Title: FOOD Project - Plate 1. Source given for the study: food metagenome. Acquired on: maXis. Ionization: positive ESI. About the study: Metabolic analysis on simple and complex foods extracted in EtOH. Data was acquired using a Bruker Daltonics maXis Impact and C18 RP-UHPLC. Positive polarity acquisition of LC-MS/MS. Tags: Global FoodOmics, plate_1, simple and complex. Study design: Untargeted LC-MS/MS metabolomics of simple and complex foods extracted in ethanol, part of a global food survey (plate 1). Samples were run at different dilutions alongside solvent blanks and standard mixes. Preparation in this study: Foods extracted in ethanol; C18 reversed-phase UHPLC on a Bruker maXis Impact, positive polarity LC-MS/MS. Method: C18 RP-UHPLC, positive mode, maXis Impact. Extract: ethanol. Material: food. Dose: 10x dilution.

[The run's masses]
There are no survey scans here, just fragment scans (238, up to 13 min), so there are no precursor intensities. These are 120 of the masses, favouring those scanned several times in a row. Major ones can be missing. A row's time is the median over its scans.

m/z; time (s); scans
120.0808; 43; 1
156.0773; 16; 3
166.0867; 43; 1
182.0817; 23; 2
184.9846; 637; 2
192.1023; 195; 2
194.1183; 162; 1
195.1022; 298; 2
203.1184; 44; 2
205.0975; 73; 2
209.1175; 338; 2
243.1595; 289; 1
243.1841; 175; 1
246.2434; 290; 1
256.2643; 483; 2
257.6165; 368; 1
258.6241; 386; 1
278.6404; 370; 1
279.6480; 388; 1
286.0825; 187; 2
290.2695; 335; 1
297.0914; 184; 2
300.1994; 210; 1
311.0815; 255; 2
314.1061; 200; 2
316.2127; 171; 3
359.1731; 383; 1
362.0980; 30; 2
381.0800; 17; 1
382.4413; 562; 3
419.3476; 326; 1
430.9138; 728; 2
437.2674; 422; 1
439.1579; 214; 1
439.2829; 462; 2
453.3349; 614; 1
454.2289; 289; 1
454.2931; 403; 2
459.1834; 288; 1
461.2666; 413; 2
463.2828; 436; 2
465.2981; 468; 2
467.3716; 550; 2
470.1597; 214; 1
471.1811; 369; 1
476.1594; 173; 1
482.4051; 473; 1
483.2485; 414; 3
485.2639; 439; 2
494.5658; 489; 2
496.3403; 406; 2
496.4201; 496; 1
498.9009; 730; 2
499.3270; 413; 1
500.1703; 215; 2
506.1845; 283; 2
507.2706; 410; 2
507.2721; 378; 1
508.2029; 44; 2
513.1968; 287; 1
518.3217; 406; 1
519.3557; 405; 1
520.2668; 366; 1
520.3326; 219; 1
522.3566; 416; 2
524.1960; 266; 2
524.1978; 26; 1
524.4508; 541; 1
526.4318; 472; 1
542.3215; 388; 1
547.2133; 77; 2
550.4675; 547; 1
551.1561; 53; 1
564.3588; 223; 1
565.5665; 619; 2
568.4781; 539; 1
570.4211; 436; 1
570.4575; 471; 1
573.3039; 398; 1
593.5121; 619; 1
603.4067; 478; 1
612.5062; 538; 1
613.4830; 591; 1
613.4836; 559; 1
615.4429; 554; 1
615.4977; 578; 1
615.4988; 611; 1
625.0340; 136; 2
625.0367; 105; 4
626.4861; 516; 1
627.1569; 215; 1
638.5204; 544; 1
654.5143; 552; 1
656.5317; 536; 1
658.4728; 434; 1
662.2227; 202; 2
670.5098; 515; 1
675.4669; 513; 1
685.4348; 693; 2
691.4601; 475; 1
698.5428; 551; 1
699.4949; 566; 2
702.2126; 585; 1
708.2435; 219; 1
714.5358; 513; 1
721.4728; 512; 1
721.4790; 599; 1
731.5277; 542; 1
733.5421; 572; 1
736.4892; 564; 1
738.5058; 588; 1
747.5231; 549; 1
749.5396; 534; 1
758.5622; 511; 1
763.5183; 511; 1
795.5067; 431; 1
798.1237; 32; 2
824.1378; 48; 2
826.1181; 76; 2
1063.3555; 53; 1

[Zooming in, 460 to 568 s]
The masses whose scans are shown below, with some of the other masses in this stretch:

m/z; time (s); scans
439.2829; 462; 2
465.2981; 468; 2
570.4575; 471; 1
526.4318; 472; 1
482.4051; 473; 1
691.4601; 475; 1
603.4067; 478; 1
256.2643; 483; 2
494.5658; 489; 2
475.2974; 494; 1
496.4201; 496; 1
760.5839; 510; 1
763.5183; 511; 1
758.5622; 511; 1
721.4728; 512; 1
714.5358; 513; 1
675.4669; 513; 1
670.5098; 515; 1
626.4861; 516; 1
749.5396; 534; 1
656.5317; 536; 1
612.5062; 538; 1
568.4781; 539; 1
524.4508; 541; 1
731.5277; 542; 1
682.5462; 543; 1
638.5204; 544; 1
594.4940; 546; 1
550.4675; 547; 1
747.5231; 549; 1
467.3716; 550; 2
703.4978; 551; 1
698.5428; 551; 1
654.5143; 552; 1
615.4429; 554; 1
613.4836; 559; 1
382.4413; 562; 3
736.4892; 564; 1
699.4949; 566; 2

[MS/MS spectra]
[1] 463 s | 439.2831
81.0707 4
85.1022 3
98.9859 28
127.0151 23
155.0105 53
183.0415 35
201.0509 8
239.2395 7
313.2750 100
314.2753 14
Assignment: [M+H]+ of C21H43O7P; a weak lead is CCCCCCCCCCCCCCCC(=O)OCC(O)COP(=O)(O)OCC or something close to it. Confidence 0.69. Likely class: Glycerophospholipids.

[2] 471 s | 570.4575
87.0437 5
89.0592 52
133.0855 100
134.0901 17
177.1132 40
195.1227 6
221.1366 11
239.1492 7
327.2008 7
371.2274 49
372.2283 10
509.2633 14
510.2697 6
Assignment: C29H64NO9+; most likely C29H60O9 as [M+NH4]+. No structure assigned. Confidence 0.94. Likely class: Organooxygen compounds.
Possible structures for C29H60O9 [M+NH4]+ (probability):
CCCCCCCCCCCC(C)OCCOCCOCCOCCOCCOCCOCCOCCO 0.26
CCCCCCCCCCCCCOCCOCCOCCOCCOCCOCCOCCOCCO 0.14
CCCCCCCCCCC(CC)OCCOCCOCCOCCOCCOCCOCCOCCO (in silico) 0.04
CCCCCCC(CCCCCC)OCCOCCOCCOCCOCCOCCOCCOCCO (in silico) 0.03
not listed 0.53

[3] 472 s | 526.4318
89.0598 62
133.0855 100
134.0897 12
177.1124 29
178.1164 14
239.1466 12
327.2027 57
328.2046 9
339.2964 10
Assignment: C27H60NO8+; most likely C27H56O8 as [M+NH4]+. No structure assigned. Confidence 0.97. Likely class: Organooxygen compounds.
Possible structures for C27H56O8 [M+NH4]+ (probability):
CCCCCCCCCCCCCOCCOCCOCCOCCOCCOCCOCCO 0.19
CCCCCCCCCCCC(C)OCCOCCOCCOCCOCCOCCOCCO (in silico) 0.10
not listed 0.71

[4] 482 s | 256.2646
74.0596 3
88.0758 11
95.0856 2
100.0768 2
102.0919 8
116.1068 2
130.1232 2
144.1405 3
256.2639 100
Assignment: Assigned product ions: 130.1232 C7H16NO+, 102.0919 C5H12NO+, 100.0768 C5H10NO+, 95.0856 C7H11+, 88.0758 C4H10NO+, 74.0596 C3H8NO+. Tentative: Palmitamide (C16H33NO, [M+H]+), CCCCCCCCCCCCCCCC(N)=O, or a close isomer. Lipid shorthand: FA 16:0 amide. Chain, branch and double-bond positions are not determined. (Fatty Acyls)

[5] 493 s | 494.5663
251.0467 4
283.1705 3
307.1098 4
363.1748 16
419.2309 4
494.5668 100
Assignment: Tentative composition C34H72N+.

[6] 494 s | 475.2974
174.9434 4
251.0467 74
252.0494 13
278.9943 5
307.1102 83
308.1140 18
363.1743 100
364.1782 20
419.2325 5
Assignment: Fragment formulas: 419.2325 C24H36O4P+, 363.1743 C20H28O4P+, 307.1102 C16H20O4P+, 251.0467 C12H12O4P+. C28H44O4P+; most likely C28H43O4P as [M+H]+. No structure assigned. Confidence 0.90. Likely class: Organic phosphoric acids and derivatives.

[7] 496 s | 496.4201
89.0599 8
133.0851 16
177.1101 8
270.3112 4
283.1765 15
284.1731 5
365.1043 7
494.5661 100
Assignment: Tentative composition C26H58NO7+. This scan alone may not settle the call. Some main peaks are unassigned, so the spectrum may be mixed.

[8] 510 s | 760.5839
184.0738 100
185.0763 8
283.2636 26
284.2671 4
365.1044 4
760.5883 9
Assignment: Fragment formulas: 283.2636 C18H35O2+, 184.0738 C5H15NO4P+. Fragments are those of a phosphatidylcholine. Mass fits PC 34:1, C42H82NO8P, as [M+H]+.

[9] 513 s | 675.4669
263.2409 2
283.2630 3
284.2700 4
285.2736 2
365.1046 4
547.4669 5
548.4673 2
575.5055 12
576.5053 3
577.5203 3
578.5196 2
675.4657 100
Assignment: The ion is C34H68NaO11+. This ion alone may not settle the call.

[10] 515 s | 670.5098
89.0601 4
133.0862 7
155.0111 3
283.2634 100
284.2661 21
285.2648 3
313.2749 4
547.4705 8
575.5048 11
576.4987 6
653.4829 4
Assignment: [M+NH4]+ of C34H68O11; a weak lead is CCCCCCCCCCCCCCCC(=O)OCCOCCOCCOCCOCCOCCOCCOCCOCCO or something close to it. Confidence 0.69. Likely class: Fatty Acyls.

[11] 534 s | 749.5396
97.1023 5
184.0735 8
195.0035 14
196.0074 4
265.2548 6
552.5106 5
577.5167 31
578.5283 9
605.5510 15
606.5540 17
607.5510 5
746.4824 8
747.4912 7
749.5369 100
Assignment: Assigned product ions: 605.5510 C39H73O4+, 577.5167 C37H69O4+. C40H78O10P+; most likely C40H77O10P as [M+H]+. No structure assigned. Confidence 0.92. Likely class: Glycerophospholipids.

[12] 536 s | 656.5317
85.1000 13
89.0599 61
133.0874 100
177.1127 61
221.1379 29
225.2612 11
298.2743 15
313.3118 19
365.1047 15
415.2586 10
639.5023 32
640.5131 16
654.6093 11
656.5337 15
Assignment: Fragment formulas: 639.5023 C34H71O10+, 313.3118 C20H41O2+, 298.2743 C18H36NO2+. The ion is C34H74NO10+. Confidence 0.99. Likely class: Organooxygen compounds.

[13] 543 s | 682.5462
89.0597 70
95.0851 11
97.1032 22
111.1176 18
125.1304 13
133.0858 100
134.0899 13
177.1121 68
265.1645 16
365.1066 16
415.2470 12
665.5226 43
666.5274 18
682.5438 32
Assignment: Fragments: 665.5226 C36H73O10+, 265.1645 C12H25O6+, 111.1176 C8H15+, 95.0851 C7H11+. [M+NH4]+ of C36H72O10; a weak lead is CCCCCCCCC=CCCCCCCCCOCCOCCOCCOCCOCCOCCOCCOCCOCCO or something close to it. Confidence 0.55. Likely class: Organooxygen compounds.

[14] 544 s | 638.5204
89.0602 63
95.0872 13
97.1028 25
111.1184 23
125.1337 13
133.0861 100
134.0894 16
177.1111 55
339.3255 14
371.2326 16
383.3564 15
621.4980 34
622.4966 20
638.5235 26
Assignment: Fragment formulas: 621.4980 C34H69O9+, 339.3255 C22H43O2+. [M+NH4]+ of C34H68O9; a weak lead is CCCCCCCCC=CCCCCCCCCOCCOCCOCCOCCOCCOCCOCCOCCO or something close to it. Confidence 0.54.

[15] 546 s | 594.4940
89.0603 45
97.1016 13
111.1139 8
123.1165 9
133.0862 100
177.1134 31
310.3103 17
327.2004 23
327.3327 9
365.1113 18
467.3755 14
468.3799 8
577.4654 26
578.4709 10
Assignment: Assigned ions: 577.4654 C32H65O8+, 327.2004 C14H31O8+, 310.3103 C20H40NO+, 123.1165 C9H15+, 97.1016 C7H13+. [M+NH4]+ of C32H64O8; a weak lead is CCCCCCCCC=CCCCCCCCCOCCOCCOCCOCCOCCOCCOCCO or something close to it. Confidence 0.53. Likely class: Organooxygen compounds.

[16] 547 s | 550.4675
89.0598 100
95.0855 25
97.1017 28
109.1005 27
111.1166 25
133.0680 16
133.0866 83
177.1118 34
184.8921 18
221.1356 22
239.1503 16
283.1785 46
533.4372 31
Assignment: [M+NH4]+ of C30H60O7; a weak lead is CCCCCCCCC=CCCCCCCCCOCCOCCOCCOCCOCCOCCO or something close to it. Confidence 0.55. Likely class: Organooxygen compounds.

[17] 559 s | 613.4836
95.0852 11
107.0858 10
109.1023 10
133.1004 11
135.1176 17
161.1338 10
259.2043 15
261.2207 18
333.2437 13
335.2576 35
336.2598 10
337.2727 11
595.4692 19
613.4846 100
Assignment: C39H65O5+; most likely C39H64O5 as [M+H]+. No structure assigned. Confidence 0.93. Likely class: Glycerolipids.

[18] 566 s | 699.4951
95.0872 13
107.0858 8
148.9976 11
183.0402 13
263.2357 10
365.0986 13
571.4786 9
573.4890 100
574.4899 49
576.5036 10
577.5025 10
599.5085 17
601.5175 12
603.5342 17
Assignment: Fragment formulas: 603.5342 C39H71O4+, 601.5175 C39H69O4+, 573.4890 C37H65O4+, 263.2357 C18H31O+. [M+H]+ of C39H71O8P; a weak lead is CCCCCC=CCC=CCCCCCCCC(=O)OC(COC(=O)CCCCCCCC=CCCCCCC)COP(=O)(O)OCC or something close to it. Confidence 0.52. Likely class: Glycerophospholipids.

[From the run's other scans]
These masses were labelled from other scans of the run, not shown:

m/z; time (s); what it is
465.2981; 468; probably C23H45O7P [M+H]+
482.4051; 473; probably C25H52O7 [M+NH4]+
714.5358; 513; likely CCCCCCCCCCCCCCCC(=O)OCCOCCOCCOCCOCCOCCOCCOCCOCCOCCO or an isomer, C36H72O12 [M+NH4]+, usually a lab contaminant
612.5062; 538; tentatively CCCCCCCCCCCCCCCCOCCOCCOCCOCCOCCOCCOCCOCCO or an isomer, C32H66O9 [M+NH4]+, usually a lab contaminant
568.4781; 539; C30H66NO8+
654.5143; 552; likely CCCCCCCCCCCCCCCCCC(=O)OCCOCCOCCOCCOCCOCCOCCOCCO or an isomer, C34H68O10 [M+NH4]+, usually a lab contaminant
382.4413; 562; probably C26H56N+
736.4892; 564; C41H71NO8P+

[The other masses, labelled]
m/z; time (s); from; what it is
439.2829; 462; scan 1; tentatively CCCCCCCCCCCCCCCC(=O)OCC(O)COP(=O)(O)OCC or an isomer, C21H43O7P [M+H]+
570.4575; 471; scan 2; probably C29H60O9 [M+NH4]+
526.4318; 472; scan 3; probably C27H56O8 [M+NH4]+
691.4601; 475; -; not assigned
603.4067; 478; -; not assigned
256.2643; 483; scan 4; tentatively Palmitamide or an isomer, C16H33NO [M+H]+, usually a lab contaminant
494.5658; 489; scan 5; tentatively C34H72N+
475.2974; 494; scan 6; probably C28H43O4P [M+H]+
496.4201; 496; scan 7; tentatively C26H58NO7+ (the spectrum may be mixed)
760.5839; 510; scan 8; PC 34:1, C42H82NO8P [M+H]+
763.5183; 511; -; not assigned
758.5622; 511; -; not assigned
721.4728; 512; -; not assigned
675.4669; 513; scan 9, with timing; probably [M+Na]+ of the molecule that gives 670.5098 (C34H68O11), usually a lab contaminant
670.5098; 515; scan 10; tentatively CCCCCCCCCCCCCCCC(=O)OCCOCCOCCOCCOCCOCCOCCOCCOCCO or an isomer, C34H68O11 [M+NH4]+, usually a lab contaminant
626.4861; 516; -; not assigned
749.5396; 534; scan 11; probably C40H77O10P [M+H]+
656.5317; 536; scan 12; C34H74NO10+
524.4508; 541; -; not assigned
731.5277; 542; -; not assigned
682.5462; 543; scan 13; tentatively CCCCCCCCC=CCCCCCCCCOCCOCCOCCOCCOCCOCCOCCOCCOCCO or an isomer, C36H72O10 [M+NH4]+, usually a lab contaminant
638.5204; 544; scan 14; tentatively CCCCCCCCC=CCCCCCCCCOCCOCCOCCOCCOCCOCCOCCOCCO or an isomer, C34H68O9 [M+NH4]+, usually a lab contaminant
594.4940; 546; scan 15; tentatively CCCCCCCCC=CCCCCCCCCOCCOCCOCCOCCOCCOCCOCCO or an isomer, C32H64O8 [M+NH4]+, usually a lab contaminant
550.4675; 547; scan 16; tentatively CCCCCCCCC=CCCCCCCCCOCCOCCOCCOCCOCCOCCO or an isomer, C30H60O7 [M+NH4]+, usually a lab contaminant
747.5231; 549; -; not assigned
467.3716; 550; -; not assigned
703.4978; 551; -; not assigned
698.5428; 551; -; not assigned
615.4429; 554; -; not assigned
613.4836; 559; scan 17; probably C39H64O5 [M+H]+
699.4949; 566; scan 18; tentatively CCCCCC=CCC=CCCCCCCCC(=O)OC(COC(=O)CCCCCCCC=CCCCCCC)COP(=O)(O)OCC or an isomer, C39H71O8P [M+H]+

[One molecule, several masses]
- At 515 s, 2 masses probably come from one molecule, tentatively CCCCCCCCCCCCCCCC(=O)OCCOCCOCCOCCOCCOCCOCCOCCOCCO or an isomer (C34H68O11), usually a lab contaminant: 670.5098 [M+NH4]+ and 675.4669 [M+Na]+.